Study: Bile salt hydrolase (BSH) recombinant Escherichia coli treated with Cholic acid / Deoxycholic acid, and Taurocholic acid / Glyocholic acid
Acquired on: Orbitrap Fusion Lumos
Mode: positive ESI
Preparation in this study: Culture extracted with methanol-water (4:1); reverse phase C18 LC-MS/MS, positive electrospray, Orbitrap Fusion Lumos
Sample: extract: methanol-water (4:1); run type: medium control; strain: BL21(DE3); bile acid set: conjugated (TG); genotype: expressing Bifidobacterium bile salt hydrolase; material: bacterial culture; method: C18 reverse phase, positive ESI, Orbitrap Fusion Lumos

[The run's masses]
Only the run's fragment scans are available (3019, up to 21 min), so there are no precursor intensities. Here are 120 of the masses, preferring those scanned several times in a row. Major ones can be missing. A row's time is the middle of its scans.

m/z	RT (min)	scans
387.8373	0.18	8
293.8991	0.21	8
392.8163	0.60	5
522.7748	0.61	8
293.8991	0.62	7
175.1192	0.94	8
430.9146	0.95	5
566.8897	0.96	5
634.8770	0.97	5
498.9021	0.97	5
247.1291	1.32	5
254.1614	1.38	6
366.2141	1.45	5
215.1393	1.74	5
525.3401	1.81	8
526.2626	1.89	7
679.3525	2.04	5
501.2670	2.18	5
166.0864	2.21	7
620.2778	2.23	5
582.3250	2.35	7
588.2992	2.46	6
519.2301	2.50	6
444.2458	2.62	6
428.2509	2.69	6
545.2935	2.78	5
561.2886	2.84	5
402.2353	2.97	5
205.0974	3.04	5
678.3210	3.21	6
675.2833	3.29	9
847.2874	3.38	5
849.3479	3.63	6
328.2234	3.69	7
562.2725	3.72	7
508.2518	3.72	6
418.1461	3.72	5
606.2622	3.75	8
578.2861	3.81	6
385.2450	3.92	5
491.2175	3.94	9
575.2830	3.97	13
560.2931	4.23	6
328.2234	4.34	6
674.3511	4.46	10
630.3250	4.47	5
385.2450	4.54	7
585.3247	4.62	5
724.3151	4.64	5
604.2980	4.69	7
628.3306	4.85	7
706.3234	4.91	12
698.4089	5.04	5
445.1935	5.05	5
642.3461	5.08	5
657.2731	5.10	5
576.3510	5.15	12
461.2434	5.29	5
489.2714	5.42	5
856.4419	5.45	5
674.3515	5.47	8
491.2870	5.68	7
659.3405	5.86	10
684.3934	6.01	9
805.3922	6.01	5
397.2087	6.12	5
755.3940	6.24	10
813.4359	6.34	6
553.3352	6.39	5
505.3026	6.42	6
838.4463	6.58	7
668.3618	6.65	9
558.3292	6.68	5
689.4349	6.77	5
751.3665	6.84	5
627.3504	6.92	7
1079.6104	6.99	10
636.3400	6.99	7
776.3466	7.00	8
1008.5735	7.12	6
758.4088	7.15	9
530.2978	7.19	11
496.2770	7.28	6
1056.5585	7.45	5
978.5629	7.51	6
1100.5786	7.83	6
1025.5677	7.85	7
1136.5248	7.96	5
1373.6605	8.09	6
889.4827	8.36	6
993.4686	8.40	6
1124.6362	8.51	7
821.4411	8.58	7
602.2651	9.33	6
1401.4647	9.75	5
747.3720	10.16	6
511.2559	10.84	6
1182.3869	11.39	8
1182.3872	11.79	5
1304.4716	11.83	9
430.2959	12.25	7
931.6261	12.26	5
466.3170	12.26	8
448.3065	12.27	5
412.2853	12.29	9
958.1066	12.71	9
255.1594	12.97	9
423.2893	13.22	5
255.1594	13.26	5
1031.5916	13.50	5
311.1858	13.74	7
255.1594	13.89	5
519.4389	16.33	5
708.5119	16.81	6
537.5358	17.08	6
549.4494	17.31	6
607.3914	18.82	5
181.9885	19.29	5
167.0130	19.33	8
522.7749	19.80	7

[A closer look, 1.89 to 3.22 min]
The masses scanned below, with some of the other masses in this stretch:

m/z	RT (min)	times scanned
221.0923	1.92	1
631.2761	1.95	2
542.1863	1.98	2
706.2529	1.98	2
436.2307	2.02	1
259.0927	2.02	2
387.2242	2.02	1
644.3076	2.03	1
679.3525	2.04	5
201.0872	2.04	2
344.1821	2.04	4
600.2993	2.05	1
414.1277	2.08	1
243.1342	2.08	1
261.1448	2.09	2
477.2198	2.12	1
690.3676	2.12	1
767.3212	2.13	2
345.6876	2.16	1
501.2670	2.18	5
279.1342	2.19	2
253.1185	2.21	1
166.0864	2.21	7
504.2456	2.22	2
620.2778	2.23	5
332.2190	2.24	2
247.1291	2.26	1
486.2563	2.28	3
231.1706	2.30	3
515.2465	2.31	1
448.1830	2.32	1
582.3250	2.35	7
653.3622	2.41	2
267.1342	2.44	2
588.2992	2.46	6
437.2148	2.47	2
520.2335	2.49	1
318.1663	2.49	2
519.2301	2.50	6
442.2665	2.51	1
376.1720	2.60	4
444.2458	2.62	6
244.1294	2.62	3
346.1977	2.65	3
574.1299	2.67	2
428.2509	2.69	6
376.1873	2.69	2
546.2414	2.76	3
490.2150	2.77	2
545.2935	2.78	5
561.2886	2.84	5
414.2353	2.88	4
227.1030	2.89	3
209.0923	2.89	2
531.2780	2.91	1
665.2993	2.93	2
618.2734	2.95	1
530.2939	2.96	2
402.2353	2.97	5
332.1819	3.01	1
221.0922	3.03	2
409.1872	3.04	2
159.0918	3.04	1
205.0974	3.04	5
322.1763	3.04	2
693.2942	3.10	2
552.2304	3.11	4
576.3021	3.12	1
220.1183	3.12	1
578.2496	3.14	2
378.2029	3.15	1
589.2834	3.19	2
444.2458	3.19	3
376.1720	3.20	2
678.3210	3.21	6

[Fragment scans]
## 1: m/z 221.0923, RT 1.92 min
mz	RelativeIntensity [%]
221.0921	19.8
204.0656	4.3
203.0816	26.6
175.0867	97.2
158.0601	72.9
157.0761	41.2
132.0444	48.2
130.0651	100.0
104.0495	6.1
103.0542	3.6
[M+H]+ of C11H12N2O3; best candidate, uncertain: Oxindolylalanine, NC(CC1C(=O)Nc2ccccc21)C(=O)O. Likely class: Indoles and derivatives.
Candidates for C11H12N2O3 [M+H]+, with the chance of each: Oxindolylalanine, NC(CC1C(=O)Nc2ccccc21)C(=O)O: 0.63; O=C(O)C1CC2c3ccccc3NOC2N1: 0.04; 2-(3-amino-2-oxo-3,4-dihydro-1H-quinolin-4-yl)acetic acid, NC1C(=O)Nc2ccccc2C1CC(=O)O: 0.04; O=C(O)C1CC2(O)c3ccccc3NC2N1: 0.03; something else: 0.26
Peaks: m/z 104.0495 C7H6N+; m/z 130.0651 C9H8N+; m/z 132.0444 C8H6NO+; m/z 157.0761 C10H9N2+; m/z 158.0601 C10H8NO+; m/z 175.0867 C10H11N2O+; m/z 203.0816 C11H11N2O2+; m/z 204.0656 C11H10NO3+; m/z 221.0921 precursor

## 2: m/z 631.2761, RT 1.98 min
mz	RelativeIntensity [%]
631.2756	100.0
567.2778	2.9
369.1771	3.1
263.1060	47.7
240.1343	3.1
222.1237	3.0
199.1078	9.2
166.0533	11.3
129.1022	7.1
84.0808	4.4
C26H43N6O10S+; most likely C26H42N6O10S as [M+H]+. No structure assigned.
Candidates for C26H42N6O10S [M+H]+, with the chance of each: CS(=O)CCC(NC(=O)C1CCCN1C(=O)C(CCC(=O)O)NC(=O)C(CCCCN)NC(=O)C1CCC(=O)N1)C(=O)O (in silico): 0.21; something else: 0.79
Peaks: m/z 84.0808 C5H10N+; m/z 129.1022 C6H13N2O+; m/z 166.0533 C5H12NO3S+; m/z 199.1078 C9H15N2O3+; m/z 222.1237 C11H16N3O2+; m/z 240.1343 C11H18N3O3+; m/z 369.1771 C16H25N4O6+; m/z 567.2778 C25H39N6O9+; m/z 631.2756 precursor

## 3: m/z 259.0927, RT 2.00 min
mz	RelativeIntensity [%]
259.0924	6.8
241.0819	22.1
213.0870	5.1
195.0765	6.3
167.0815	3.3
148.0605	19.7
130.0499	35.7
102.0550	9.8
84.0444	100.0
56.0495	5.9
Ion formula C10H15N2O6+; adduct and structure open. Likely class: Carboxylic acids and derivatives.
Peaks: m/z 56.0495 C3H6N+; m/z 84.0444 C4H6NO+; m/z 102.0550 C4H8NO2+; m/z 130.0499 C5H8NO3+; m/z 195.0765 C9H11N2O3+; m/z 213.0870 C9H13N2O4+; m/z 241.0819 C10H13N2O5+; m/z 259.0924 precursor

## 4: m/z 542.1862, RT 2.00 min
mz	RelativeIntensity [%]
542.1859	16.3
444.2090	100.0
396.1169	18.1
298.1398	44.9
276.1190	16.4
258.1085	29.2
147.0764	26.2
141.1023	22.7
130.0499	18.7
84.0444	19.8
C18H33N5O12P+; most likely C18H32N5O12P as [M+H]+. No structure assigned. Likely class: Polypeptides.
Peaks: m/z 84.0444 C4H6NO+; m/z 130.0499 C5H8NO3+; m/z 141.1023 C7H13N2O+; m/z 147.0764 C5H11N2O3+; m/z 258.1085 C10H16N3O5+; m/z 276.1190 C10H18N3O6+; m/z 298.1398 C13H20N3O5+; m/z 396.1169 C13H23N3O9P+; m/z 444.2090 C18H30N5O8+; m/z 542.1859 precursor

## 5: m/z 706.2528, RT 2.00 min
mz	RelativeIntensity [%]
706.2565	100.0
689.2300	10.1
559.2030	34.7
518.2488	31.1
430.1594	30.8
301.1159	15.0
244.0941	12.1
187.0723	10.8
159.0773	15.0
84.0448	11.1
C26H40N7O16+; most likely C26H39N7O16 as [M+H]+. No structure assigned. Likely class: Polypeptides.
Peaks: m/z 84.0448 C4H6NO+; m/z 159.0773 C6H11N2O3+; m/z 187.0723 C8H7N6+; m/z 244.0941 C10H10N7O+; m/z 518.2488 C24H34N6O7+•; m/z 706.2565 precursor

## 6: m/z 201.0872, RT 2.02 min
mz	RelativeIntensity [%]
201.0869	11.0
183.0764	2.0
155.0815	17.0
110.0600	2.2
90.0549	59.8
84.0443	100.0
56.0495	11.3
Ion formula C8H13N2O4+; adduct and structure open. Likely class: Carboxylic acids and derivatives.
Peaks: m/z 56.0495 C3H6N+; m/z 84.0443 C4H6NO+; m/z 90.0549 C3H8NO2+; m/z 155.0815 C7H11N2O2+; m/z 201.0869 precursor

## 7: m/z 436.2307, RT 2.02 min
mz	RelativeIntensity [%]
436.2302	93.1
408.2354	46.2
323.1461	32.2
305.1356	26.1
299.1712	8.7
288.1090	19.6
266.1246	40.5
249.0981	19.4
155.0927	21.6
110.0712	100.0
C19H30N7O5+; most likely C19H29N7O5 as [M+H]+. No structure assigned.
Peaks: m/z 110.0712 C5H8N3+; m/z 155.0927 C6H11N4O+; m/z 249.0981 C11H13N4O3+; m/z 266.1246 C11H16N5O3+; m/z 288.1090 C13H14N5O3+; m/z 299.1712 C13H23N4O4+; m/z 305.1356 C13H17N6O3+; m/z 323.1461 C13H19N6O4+; m/z 408.2354 C18H30N7O4+; m/z 436.2302 precursor

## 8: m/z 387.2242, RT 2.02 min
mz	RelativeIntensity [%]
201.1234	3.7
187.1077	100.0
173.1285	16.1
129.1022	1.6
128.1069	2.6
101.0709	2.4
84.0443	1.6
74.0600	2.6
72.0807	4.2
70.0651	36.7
C17H31N4O6+; most likely C17H30N4O6 as [M+H]+. No structure assigned.
Candidates for C17H30N4O6 [M+H]+, with the chance of each: CC(NC(=O)C1CCCN1C(=O)C(NC(=O)C(N)C(C)O)C(C)C)C(=O)O (in silico): 0.21; something else: 0.79
Peaks: m/z 70.0651 C4H8N+; m/z 72.0807 C4H10N+; m/z 173.1285 C8H17N2O2+; m/z 187.1077 C8H15N2O3+

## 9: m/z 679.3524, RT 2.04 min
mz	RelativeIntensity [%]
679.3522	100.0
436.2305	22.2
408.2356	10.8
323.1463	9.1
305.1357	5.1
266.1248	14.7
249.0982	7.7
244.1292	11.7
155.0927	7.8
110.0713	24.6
C29H47N10O9+; most likely C29H46N10O9 as [M+H]+. No structure assigned. Likely class: Polypeptides.
Candidates for C29H46N10O9 [M+H]+, with the chance of each: CC(C)CC(NC(=O)CNC(=O)C(CCC(N)=O)NC(=O)C(N)Cc1cnc[nH]1)C(=O)N1CCCC1C(=O)NC(CCC(N)=O)C(=O)O: 0.46; CCC(C)C(NC(=O)CNC(=O)C(CCC(N)=O)NC(=O)C(N)Cc1cnc[nH]1)C(=O)N1CCCC1C(=O)NC(CCC(N)=O)C(=O)O (in silico): 0.05; something else: 0.49
Peaks: m/z 110.0713 C5H8N3+; m/z 155.0927 C6H11N4O+; m/z 244.1292 C10H18N3O4+; m/z 249.0982 C11H13N4O3+; m/z 266.1248 C11H16N5O3+; m/z 305.1357 C13H17N6O3+; m/z 323.1463 C13H19N6O4+; m/z 408.2356 C18H30N7O4+; m/z 436.2305 C19H30N7O5+; m/z 679.3522 precursor

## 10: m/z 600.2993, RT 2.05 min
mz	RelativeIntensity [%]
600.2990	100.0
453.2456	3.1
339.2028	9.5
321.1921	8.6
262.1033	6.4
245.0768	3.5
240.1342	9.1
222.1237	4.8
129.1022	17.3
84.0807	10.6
C25H42N7O10+; most likely C25H41N7O10 as [M+H]+. No structure assigned. Likely class: Peptidomimetics.
Candidates for C25H41N7O10 [M+H]+, with the chance of each: CC(C)C(NC(=O)C(CCCCN)NC(=O)C1CCC(=O)N1)C(=O)NC(CC(N)=O)C(=O)NC(CCC(=O)O)C(=O)O (in silico): 0.13; something else: 0.87
Peaks: m/z 84.0807 C5H10N+; m/z 129.1022 C6H13N2O+; m/z 222.1237 C11H16N3O2+; m/z 240.1342 C11H18N3O3+; m/z 245.0768 C9H13N2O6+; m/z 262.1033 C9H16N3O6+; m/z 321.1921 C16H25N4O3+; m/z 339.2028 C16H27N4O4+; m/z 453.2456 C20H33N6O6+; m/z 600.2990 precursor

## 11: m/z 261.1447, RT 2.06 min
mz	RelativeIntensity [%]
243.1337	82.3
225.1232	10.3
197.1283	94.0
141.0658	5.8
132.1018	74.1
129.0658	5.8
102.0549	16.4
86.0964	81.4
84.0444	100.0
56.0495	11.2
C11H21N2O5+; most likely C11H20N2O5 as [M+H]+. No structure assigned. Likely class: Carboxylic acids and derivatives.
Candidates for C11H20N2O5 [M+H]+, with the chance of each: glutamylisoleucine, CCC(C)C(NC(=O)C(N)CCC(=O)O)C(=O)O: 0.43; Glu-Leu, CC(C)CC(NC(=O)C(N)CCC(=O)O)C(=O)O: 0.03; gamma-Glu-Ile, CCC(C)C(NC(=O)CCC(N)C(=O)O)C(=O)O: 0.03; something else: 0.51
Peaks: m/z 56.0495 C3H6N+; m/z 84.0444 C4H6NO+; m/z 86.0964 C5H12N+; m/z 102.0549 C4H8NO2+; m/z 129.0658 C5H9N2O2+; m/z 132.1018 C6H14NO2+; m/z 141.0658 C6H9N2O2+; m/z 197.1283 C10H17N2O2+; m/z 225.1232 C11H17N2O3+; m/z 243.1337 C11H19N2O4+

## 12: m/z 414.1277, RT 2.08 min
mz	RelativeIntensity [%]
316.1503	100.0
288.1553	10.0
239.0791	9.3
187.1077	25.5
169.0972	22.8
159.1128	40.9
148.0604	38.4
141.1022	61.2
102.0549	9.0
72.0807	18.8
C13H25N3O10P+; most likely C13H24N3O10P as [M+H]+. No structure assigned.
Candidates for C13H24N3O10P [M+H]+, with the chance of each: CC(C)C(NC(=O)C(N)COP(=O)(O)O)C(=O)NC(CCC(=O)O)C(=O)O (in silico): 0.21; something else: 0.79
Peaks: m/z 72.0807 C4H10N+; m/z 102.0549 C4H8NO2+; m/z 141.1022 C7H13N2O+; m/z 159.1128 C7H15N2O2+; m/z 169.0972 C8H13N2O2+; m/z 187.1077 C8H15N2O3+; m/z 239.0791 C7H16N2O5P+; m/z 288.1553 C12H22N3O5+; m/z 316.1503 C13H22N3O6+

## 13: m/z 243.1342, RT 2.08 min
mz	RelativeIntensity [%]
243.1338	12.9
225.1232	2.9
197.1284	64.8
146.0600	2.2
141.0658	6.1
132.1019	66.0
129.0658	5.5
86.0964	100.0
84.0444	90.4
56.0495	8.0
Appears at about the same time as scan 11, and together they fit one molecule, C11H20N2O5, as [M+H]+ there and [M+H-H2O]+ here. That would make the ion C11H19N2O4+.
Peaks: m/z 56.0495 C3H6N+; m/z 84.0444 C4H6NO+; m/z 86.0964 C5H12N+; m/z 129.0658 C5H9N2O2+; m/z 132.1019 C6H14NO2+; m/z 197.1284 C10H17N2O2+; m/z 225.1232 C11H17N2O3+; m/z 243.1338 precursor

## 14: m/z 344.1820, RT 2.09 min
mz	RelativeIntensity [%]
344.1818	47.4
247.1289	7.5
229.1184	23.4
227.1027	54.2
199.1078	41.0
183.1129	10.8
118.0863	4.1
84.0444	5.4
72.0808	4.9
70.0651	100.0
Ion formula C15H26N3O6+; adduct and structure open. Likely class: Carboxylic acids and derivatives.
Peaks: m/z 70.0651 C4H8N+; m/z 72.0808 C4H10N+; m/z 84.0444 C4H6NO+; m/z 118.0863 C5H12NO2+; m/z 183.1129 C9H15N2O2+; m/z 199.1078 C9H15N2O3+; m/z 227.1027 C10H15N2O4+; m/z 229.1184 C10H17N2O4+; m/z 247.1289 C10H19N2O5+; m/z 344.1818 precursor

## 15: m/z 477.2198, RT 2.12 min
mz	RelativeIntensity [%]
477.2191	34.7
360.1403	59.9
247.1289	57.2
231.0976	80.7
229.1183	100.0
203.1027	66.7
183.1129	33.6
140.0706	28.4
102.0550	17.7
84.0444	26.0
C19H33N4O10+; most likely C19H32N4O10 as [M+H]+. No structure assigned. Likely class: Polypeptides.
Candidates for C19H32N4O10 [M+H]+, with the chance of each: CC(C)C(NC(=O)C(CCC(=O)O)NC(=O)C(CCC(=O)O)NC(=O)C(N)C(C)O)C(=O)O (in silico): 0.16; something else: 0.84
Peaks: m/z 84.0444 C4H6NO+; m/z 102.0550 C4H8NO2+; m/z 140.0706 C7H10NO2+; m/z 183.1129 C9H15N2O2+; m/z 203.1027 C8H15N2O4+; m/z 229.1183 C10H17N2O4+; m/z 231.0976 C9H15N2O5+; m/z 247.1289 C10H19N2O5+; m/z 360.1403 C14H22N3O8+; m/z 477.2191 precursor

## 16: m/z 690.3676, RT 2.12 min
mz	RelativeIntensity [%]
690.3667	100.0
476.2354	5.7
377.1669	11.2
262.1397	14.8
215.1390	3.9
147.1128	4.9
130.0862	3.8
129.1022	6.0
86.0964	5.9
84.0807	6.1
C29H52N7O12+; most likely C29H51N7O12 as [M+H]+. No structure assigned.
Peaks: m/z 84.0807 C5H10N+; m/z 86.0964 C5H12N+; m/z 129.1022 C6H13N2O+; m/z 130.0862 C6H12NO2+; m/z 147.1128 C6H15N2O2+; m/z 215.1390 C10H19N2O3+; m/z 262.1397 C10H20N3O5+; m/z 377.1669 C14H25N4O8+; m/z 476.2354 C19H34N5O9+; m/z 690.3667 precursor

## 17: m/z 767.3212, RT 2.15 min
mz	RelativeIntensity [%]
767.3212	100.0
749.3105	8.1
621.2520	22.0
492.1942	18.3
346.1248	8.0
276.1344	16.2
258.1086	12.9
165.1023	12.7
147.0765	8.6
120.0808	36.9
C32H47N8O14+; most likely C32H46N8O14 as [M+H]+. No structure assigned. Likely class: Polypeptides.
Candidates for C32H46N8O14 [M+H]+, with the chance of each: NC(=O)CCC(NC(=O)C(CCC(=O)O)NC(=O)C(CCC(=O)O)NC(=O)C(CO)NC(=O)C(CCC(N)=O)NC(=O)C(N)Cc1ccccc1)C(=O)O: 0.48; something else: 0.52
Peaks: m/z 120.0808 C8H10N+; m/z 147.0765 C5H11N2O3+; m/z 165.1023 C9H13N2O+; m/z 258.1086 C10H16N3O5+; m/z 276.1344 C14H18N3O3+; m/z 492.1942 C18H30N5O11+; m/z 621.2520 C27H37N6O11+; m/z 749.3105 C32H45N8O13+; m/z 767.3212 precursor

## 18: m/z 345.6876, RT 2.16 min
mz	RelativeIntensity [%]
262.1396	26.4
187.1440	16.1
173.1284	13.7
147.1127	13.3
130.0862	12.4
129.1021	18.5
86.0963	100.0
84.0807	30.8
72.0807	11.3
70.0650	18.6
Fragments with one fitting formula: 130.0862 C6H12NO2+, 129.1021 C6H13N2O+, 86.0963 C5H12N+, 84.0807 C5H10N+, 72.0807 C4H10N+, 70.0650 C4H8N+. Often a marker: 86.0963 (leucine or isoleucine immonium), 84.0807 (lysine or pipecolate immonium), 70.0650 (proline immonium); isomers are possible.

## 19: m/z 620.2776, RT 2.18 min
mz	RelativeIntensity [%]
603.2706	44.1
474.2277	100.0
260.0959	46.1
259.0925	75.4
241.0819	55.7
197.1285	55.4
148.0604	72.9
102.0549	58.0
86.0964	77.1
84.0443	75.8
C25H42N5O13+; most likely C25H41N5O13 as [M+H]+. No structure assigned. Likely class: Polypeptides.
Candidates for C25H41N5O13 [M+H]+, with the chance of each: CC(C)CC(N)C(=O)NC(C(=O)NC(CCC(=O)O)C(=O)NC(CCC(=O)O)C(=O)NC(CCC(=O)O)C(=O)O)C(C)O (in silico): 0.10; something else: 0.90
Peaks: m/z 84.0443 C4H6NO+; m/z 86.0964 C5H12N+; m/z 102.0549 C4H8NO2+; m/z 197.1285 C10H17N2O2+; m/z 241.0819 C10H13N2O5+; m/z 259.0925 C10H15N2O6+

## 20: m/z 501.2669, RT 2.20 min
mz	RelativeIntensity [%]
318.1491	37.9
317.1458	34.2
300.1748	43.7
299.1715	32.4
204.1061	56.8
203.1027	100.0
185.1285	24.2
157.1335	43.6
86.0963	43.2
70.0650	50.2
C21H37N6O8+; most likely C21H36N6O8 as [M+H]+. No structure assigned. Likely class: Polypeptides.
Peaks: m/z 70.0650 C4H8N+; m/z 86.0963 C5H12N+; m/z 157.1335 C8H17N2O+; m/z 185.1285 C9H17N2O2+; m/z 203.1027 C8H15N2O4+; m/z 299.1715 C13H23N4O4+; m/z 317.1458 C12H21N4O6+

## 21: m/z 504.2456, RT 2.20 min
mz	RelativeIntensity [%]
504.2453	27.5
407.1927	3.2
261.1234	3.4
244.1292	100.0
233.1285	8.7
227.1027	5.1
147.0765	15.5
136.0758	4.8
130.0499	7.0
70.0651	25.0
C24H34N5O7+; most likely C24H33N5O7 as [M+H]+. No structure assigned. Likely class: Polypeptides.
Candidates for C24H33N5O7 [M+H]+, with the chance of each: NC(=O)CCC(NC(=O)C1CCCN1C(=O)C(Cc1ccc(O)cc1)NC(=O)C1CCCN1)C(=O)O (in silico): 0.23; something else: 0.77
Peaks: m/z 70.0651 C4H8N+; m/z 130.0499 C5H8NO3+; m/z 136.0758 C8H10NO+; m/z 147.0765 C5H11N2O3+; m/z 227.1027 C10H15N2O4+; m/z 233.1285 C13H17N2O2+; m/z 244.1292 C10H18N3O4+; m/z 504.2453 precursor

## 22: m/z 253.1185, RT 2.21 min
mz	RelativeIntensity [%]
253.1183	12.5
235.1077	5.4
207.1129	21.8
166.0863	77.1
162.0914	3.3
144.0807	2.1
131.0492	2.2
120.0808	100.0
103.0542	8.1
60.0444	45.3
Formula C12H16N2O4, ion [M+H]+. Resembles Ser-phe (NC(CO)C(=O)NC(Cc1ccccc1)C(=O)O) but not peak for peak; possibly an isomer. Class: Organic acids and derivatives / Carboxylic acids and derivatives.
Peaks: m/z 60.0444 C2H6NO+; m/z 120.0808 C8H10N+; m/z 131.0492 C9H7O+; m/z 144.0807 C10H10N+; m/z 162.0914 C10H12NO+; m/z 166.0863 C9H12NO2+; m/z 207.1129 C11H15N2O2+; m/z 235.1077 C12H15N2O3+; m/z 253.1183 precursor

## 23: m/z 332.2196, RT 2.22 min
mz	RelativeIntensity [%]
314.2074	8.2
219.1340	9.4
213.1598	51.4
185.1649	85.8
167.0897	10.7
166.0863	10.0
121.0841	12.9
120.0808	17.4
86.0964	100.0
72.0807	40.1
C15H30N3O5+; most likely C15H29N3O5 as [M+H]+. No structure assigned.
Candidates for C15H29N3O5 [M+H]+, with the chance of each: Leu-Val-Thr, CC(C)CC(N)C(=O)NC(C(=O)NC(C(=O)O)C(C)O)C(C)C: 0.09; Val-Leu-Thr, CC(C)CC(NC(=O)C(N)C(C)C)C(=O)NC(C(=O)O)C(C)O: 0.05; Ile-Val-Thr, CCC(C)C(N)C(=O)NC(C(=O)NC(C(=O)O)C(C)O)C(C)C: 0.04; something else: 0.82
Peaks: m/z 72.0807 C4H10N+; m/z 86.0964 C5H12N+; m/z 120.0808 C8H10N+; m/z 166.0863 C9H12NO2+; m/z 185.1649 C10H21N2O+; m/z 213.1598 C11H21N2O2+; m/z 219.1340 C9H19N2O4+; m/z 314.2074 C15H28N3O4+

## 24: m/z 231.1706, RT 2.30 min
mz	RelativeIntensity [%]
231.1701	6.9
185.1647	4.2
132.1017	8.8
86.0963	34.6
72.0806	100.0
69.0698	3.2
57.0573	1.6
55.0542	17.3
[M+H]+ of C11H22N2O3; a weak lead is Valylleucine, CC(C)CC(NC(=O)C(N)C(C)C)C(=O)O or something close to it. Likely class: Carboxylic acids and derivatives.
Peaks: m/z 55.0542 C4H7+; m/z 72.0806 C4H10N+; m/z 86.0963 C5H12N+; m/z 132.1017 C6H14NO2+; m/z 185.1647 C10H21N2O+; m/z 231.1701 precursor

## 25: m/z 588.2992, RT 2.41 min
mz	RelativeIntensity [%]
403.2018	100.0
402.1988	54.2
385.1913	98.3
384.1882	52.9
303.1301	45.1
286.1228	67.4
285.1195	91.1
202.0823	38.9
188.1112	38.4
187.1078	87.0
C24H42N7O10+; most likely C24H41N7O10 as [M+H]+. No structure assigned.
Peaks: m/z 187.1078 C8H15N2O3+; m/z 202.0823 C7H12N3O4+; m/z 285.1195 C11H17N4O5+; m/z 286.1228 C20H16NO+; m/z 303.1301 C11H19N4O6+; m/z 384.1882 C16H26N5O6+; m/z 402.1988 C16H28N5O7+

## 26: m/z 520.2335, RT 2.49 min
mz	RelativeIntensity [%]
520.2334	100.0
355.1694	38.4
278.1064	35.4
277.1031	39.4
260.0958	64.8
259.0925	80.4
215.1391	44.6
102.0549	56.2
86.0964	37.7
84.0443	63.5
C21H35N4O11+; most likely C21H34N4O11 as [M+H]+. No structure assigned. Likely class: Polypeptides. The selected precursor is its M+1 isotope peak.

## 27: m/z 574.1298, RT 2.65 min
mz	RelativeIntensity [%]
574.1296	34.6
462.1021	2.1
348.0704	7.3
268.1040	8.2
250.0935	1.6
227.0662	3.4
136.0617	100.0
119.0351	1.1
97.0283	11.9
C19H25N7O12P+; most likely C19H24N7O12P as [M+H]+. No structure assigned.
Candidates for C19H24N7O12P [M+H]+, with the chance of each: Nc1ncnc2c1ncn2C1OC(CO)C(OP(=O)(O)OCC2OC(n3ccc(=O)[nH]c3=O)C(O)C2O)C1O: 0.16; Uridylyladenosine, Nc1ncnc2c1ncn2C1OC(COP(=O)(O)OC2C(CO)OC(n3ccc(=O)[nH]c3=O)C2O)C(O)C1O: 0.07; Nc1ncnc2c1ncn2C1OC(COP(=O)(O)OCC2OC(n3ccc(=O)[nH]c3=O)C(O)C2O)C(O)C1O: 0.03; something else: 0.74
Peaks: m/z 97.0283 C5H5O2+; m/z 136.0617 C5H6N5+; m/z 268.1040 C10H14N5O4+; m/z 574.1296 precursor

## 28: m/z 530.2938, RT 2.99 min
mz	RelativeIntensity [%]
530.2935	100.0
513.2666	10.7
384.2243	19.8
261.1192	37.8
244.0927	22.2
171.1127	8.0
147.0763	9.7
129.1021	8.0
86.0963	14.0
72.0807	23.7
[M+H]+ of C22H39N7O8; a weak lead is CCC(C)C(N)C(=O)NCC(=O)NC(C(=O)NC(CC(N)=O)C(=O)NC(CCC(N)=O)C(=O)O)C(C)C or something close to it. Likely class: Polypeptides.
Candidates for C22H39N7O8 [M+H]+, with the chance of each: CCC(C)C(N)C(=O)NCC(=O)NC(C(=O)NC(CC(N)=O)C(=O)NC(CCC(N)=O)C(=O)O)C(C)C: 0.11; CC(C)CC(N)C(=O)NCC(=O)NC(C(=O)NC(CC(N)=O)C(=O)NC(CCC(N)=O)C(=O)O)C(C)C (in silico): 0.03; something else: 0.86
Peaks: m/z 72.0807 C4H10N+; m/z 86.0963 C5H12N+; m/z 129.1021 C6H13N2O+; m/z 147.0763 C5H11N2O3+; m/z 171.1127 C8H15N2O2+; m/z 244.0927 C9H14N3O5+; m/z 261.1192 C9H17N4O5+; m/z 384.2243 C17H30N5O5+; m/z 513.2666 C22H37N6O8+; m/z 530.2935 precursor

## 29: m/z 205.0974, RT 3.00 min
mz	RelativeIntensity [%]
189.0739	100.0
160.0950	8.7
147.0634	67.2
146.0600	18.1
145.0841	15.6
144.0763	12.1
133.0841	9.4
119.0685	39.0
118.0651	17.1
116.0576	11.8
Ion formula C11H13N2O2+; adduct and structure open. Much of the strong signal is not assigned to this ion.

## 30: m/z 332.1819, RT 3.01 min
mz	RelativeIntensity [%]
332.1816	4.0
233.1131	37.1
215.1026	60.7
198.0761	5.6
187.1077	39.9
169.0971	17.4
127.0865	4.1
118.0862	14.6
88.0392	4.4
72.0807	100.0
[M+H]+ of C14H25N3O6; a weak lead is Val-Asp-Val, CC(C)C(N)C(=O)NC(CC(=O)O)C(=O)NC(C(=O)O)C(C)C or something close to it.
Peaks: m/z 72.0807 C4H10N+; m/z 88.0392 C3H6NO2+; m/z 118.0862 C5H12NO2+; m/z 127.0865 C6H11N2O+; m/z 169.0971 C8H13N2O2+; m/z 187.1077 C8H15N2O3+; m/z 198.0761 C9H12NO4+; m/z 215.1026 C9H15N2O4+; m/z 233.1131 C9H17N2O5+; m/z 332.1816 precursor

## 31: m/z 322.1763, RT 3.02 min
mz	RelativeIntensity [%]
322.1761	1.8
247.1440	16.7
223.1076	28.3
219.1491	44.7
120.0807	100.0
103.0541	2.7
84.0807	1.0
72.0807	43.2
[M+H]+ of C16H23N3O4; probably Val-Phe-Gly, CC(C)C(N)C(=O)NC(Cc1ccccc1)C(=O)NCC(=O)O or a near isomer. Likely class: Polypeptides.
Peaks: m/z 72.0807 C4H10N+; m/z 120.0807 C8H10N+; m/z 219.1491 C13H19N2O+; m/z 223.1076 C11H15N2O3+; m/z 247.1440 C14H19N2O2+; m/z 322.1761 precursor

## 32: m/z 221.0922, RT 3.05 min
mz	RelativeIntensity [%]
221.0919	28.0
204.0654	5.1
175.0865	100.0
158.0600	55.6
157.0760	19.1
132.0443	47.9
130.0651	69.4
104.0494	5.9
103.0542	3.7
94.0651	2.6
[M+H]+ of C11H12N2O3; best candidate, uncertain: Oxindolylalanine, NC(CC1C(=O)Nc2ccccc21)C(=O)O. Likely class: Indoles and derivatives.
Candidates for C11H12N2O3 [M+H]+, with the chance of each: Oxindolylalanine, NC(CC1C(=O)Nc2ccccc21)C(=O)O: 0.64; O=C(O)C1CC2c3ccccc3NOC2N1: 0.04; 2-(3-amino-2-oxo-3,4-dihydro-1H-quinolin-4-yl)acetic acid, NC1C(=O)Nc2ccccc2C1CC(=O)O: 0.04; O=C(O)C1CC2(O)c3ccccc3NC2N1: 0.03; something else: 0.25
Peaks: m/z 104.0494 C7H6N+; m/z 130.0651 C9H8N+; m/z 132.0443 C8H6NO+; m/z 157.0760 C10H9N2+; m/z 158.0600 C10H8NO+; m/z 175.0865 C10H11N2O+; m/z 204.0654 C11H10NO3+; m/z 221.0919 precursor

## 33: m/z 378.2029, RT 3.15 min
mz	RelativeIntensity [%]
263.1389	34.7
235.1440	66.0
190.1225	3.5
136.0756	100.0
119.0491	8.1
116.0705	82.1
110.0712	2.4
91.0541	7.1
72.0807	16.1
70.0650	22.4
C19H28N3O5+; most likely C19H27N3O5 as [M+H]+. No structure assigned. Likely class: Carboxylic acids and derivatives.
Candidates for C19H27N3O5 [M+H]+, with the chance of each: Val-Tyr-Pro, CC(C)C(N)C(=O)NC(Cc1ccc(O)cc1)C(=O)N1CCCC1C(=O)O: 0.27; Tyr-Val-Pro, CC(C)C(NC(=O)C(N)Cc1ccc(O)cc1)C(=O)N1CCCC1C(=O)O: 0.20; something else: 0.53
Peaks: m/z 70.0650 C4H8N+; m/z 72.0807 C4H10N+; m/z 91.0541 C7H7+; m/z 116.0705 C5H10NO2+; m/z 119.0491 C8H7O+; m/z 136.0756 C8H10NO+; m/z 235.1440 C13H19N2O2+; m/z 263.1389 C14H19N2O3+

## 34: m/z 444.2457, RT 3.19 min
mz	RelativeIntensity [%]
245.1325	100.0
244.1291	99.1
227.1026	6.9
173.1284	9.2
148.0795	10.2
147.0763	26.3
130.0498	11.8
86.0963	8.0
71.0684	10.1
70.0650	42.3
C19H34N5O7+; most likely C19H33N5O7 as [M+H]+. No structure assigned.
Candidates for C19H33N5O7 [M+H]+, with the chance of each: CCC(C)C(NC(=O)C(N)CO)C(=O)N1CCCC1C(=O)NC(CCC(N)=O)C(=O)O (in silico): 0.07; CC(C)CC(NC(=O)C(N)CO)C(=O)N1CCCC1C(=O)NC(CCC(N)=O)C(=O)O (in silico): 0.06; something else: 0.87
Peaks: m/z 70.0650 C4H8N+; m/z 86.0963 C5H12N+; m/z 130.0498 C5H8NO3+; m/z 147.0763 C5H11N2O3+; m/z 173.1284 C8H17N2O2+; m/z 227.1026 C10H15N2O4+; m/z 244.1291 C10H18N3O4+

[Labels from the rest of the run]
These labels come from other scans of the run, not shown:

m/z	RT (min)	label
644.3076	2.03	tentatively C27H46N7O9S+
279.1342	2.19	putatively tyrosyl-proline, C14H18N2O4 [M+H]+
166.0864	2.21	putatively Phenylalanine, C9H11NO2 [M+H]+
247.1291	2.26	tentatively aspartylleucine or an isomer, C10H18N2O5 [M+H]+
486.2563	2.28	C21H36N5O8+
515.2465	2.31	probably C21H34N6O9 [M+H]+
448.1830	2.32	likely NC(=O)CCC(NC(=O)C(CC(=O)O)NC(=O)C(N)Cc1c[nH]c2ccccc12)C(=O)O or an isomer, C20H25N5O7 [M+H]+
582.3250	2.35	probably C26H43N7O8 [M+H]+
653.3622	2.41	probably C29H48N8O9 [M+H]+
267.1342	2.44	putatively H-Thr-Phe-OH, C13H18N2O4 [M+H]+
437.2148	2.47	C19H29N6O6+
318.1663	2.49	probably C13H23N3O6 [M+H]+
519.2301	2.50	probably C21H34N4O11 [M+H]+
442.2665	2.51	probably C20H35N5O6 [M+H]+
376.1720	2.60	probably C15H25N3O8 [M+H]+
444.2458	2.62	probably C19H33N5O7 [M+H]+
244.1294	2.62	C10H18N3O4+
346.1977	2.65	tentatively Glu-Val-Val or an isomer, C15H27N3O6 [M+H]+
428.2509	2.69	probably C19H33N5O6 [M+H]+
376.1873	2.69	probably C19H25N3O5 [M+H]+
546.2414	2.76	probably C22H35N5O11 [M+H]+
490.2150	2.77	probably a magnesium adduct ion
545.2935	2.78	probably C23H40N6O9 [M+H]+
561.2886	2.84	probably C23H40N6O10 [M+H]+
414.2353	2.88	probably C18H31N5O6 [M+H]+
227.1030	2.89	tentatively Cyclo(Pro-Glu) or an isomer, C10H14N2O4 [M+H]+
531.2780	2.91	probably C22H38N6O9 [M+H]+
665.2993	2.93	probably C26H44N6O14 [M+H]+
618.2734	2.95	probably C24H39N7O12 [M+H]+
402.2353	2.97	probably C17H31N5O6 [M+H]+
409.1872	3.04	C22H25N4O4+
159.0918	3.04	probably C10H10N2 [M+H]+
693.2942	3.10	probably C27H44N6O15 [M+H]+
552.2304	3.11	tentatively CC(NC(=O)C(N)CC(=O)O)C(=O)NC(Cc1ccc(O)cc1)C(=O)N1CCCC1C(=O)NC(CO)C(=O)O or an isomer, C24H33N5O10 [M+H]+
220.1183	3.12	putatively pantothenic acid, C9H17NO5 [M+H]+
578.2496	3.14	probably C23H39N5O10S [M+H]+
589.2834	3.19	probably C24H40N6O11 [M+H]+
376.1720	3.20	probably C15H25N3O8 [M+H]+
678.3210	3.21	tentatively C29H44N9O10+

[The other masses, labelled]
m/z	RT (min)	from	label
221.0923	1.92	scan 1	tentatively Oxindolylalanine, C11H12N2O3 [M+H]+
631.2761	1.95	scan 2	probably C26H42N6O10S [M+H]+
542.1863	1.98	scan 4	probably C18H32N5O12P [M+H]+
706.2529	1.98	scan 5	probably C26H39N7O16 [M+H]+
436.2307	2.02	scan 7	probably C19H29N7O5 [M+H]+
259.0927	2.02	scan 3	C10H15N2O6+
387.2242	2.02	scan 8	probably C17H30N4O6 [M+H]+
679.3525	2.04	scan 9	probably C29H46N10O9 [M+H]+
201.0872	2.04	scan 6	C8H13N2O4+
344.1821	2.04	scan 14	C15H26N3O6+
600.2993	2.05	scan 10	probably C25H41N7O10 [M+H]+
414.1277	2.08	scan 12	probably C13H24N3O10P [M+H]+
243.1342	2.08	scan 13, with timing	probably [M+H-H2O]+ of the molecule that gives 261.1448 (C11H20N2O5)
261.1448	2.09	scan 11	probably C11H20N2O5 [M+H]+
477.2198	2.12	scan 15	probably C19H32N4O10 [M+H]+
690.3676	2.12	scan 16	probably C29H51N7O12 [M+H]+
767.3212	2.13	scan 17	probably C32H46N8O14 [M+H]+
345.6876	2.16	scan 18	no label
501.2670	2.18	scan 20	probably C21H36N6O8 [M+H]+
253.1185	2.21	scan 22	tentatively Ser-phe or an isomer, C12H16N2O4 [M+H]+
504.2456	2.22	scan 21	probably C24H33N5O7 [M+H]+
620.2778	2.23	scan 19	probably C25H41N5O13 [M+H]+
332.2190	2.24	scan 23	probably C15H29N3O5 [M+H]+
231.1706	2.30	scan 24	tentatively Valylleucine or an isomer, C11H22N2O3 [M+H]+
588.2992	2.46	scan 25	probably C24H41N7O10 [M+H]+
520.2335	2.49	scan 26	perhaps an isotope peak of C21H35N4O11+
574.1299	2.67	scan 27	probably C19H24N7O12P [M+H]+
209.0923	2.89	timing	probably [M+H-H2O]+ of the molecule that gives 227.1030 (tentatively Cyclo(Pro-Glu) or an isomer)
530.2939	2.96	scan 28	tentatively CCC(C)C(N)C(=O)NCC(=O)NC(C(=O)NC(CC(N)=O)C(=O)NC(CCC(N)=O)C(=O)O)C(C)C or an isomer, C22H39N7O8 [M+H]+
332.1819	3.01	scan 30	tentatively Val-Asp-Val or an isomer, C14H25N3O6 [M+H]+
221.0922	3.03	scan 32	tentatively Oxindolylalanine, C11H12N2O3 [M+H]+
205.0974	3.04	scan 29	probably C11H13N2O2+ (the spectrum may be mixed)
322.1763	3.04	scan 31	likely Val-Phe-Gly or an isomer, C16H23N3O4 [M+H]+
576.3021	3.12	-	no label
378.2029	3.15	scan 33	probably C19H27N3O5 [M+H]+
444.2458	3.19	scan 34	probably C19H33N5O7 [M+H]+

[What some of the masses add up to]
- At 2.09 min, 2 masses probably come from one molecule, C11H20N2O5: 261.1448 [M+H]+ and 243.1342 [M+H-H2O]+.
- At 2.89 min, 2 masses probably come from one molecule, tentatively Cyclo(Pro-Glu) or an isomer (C10H14N2O4): 227.1030 [M+H]+ and 209.0923 [M+H-H2O]+.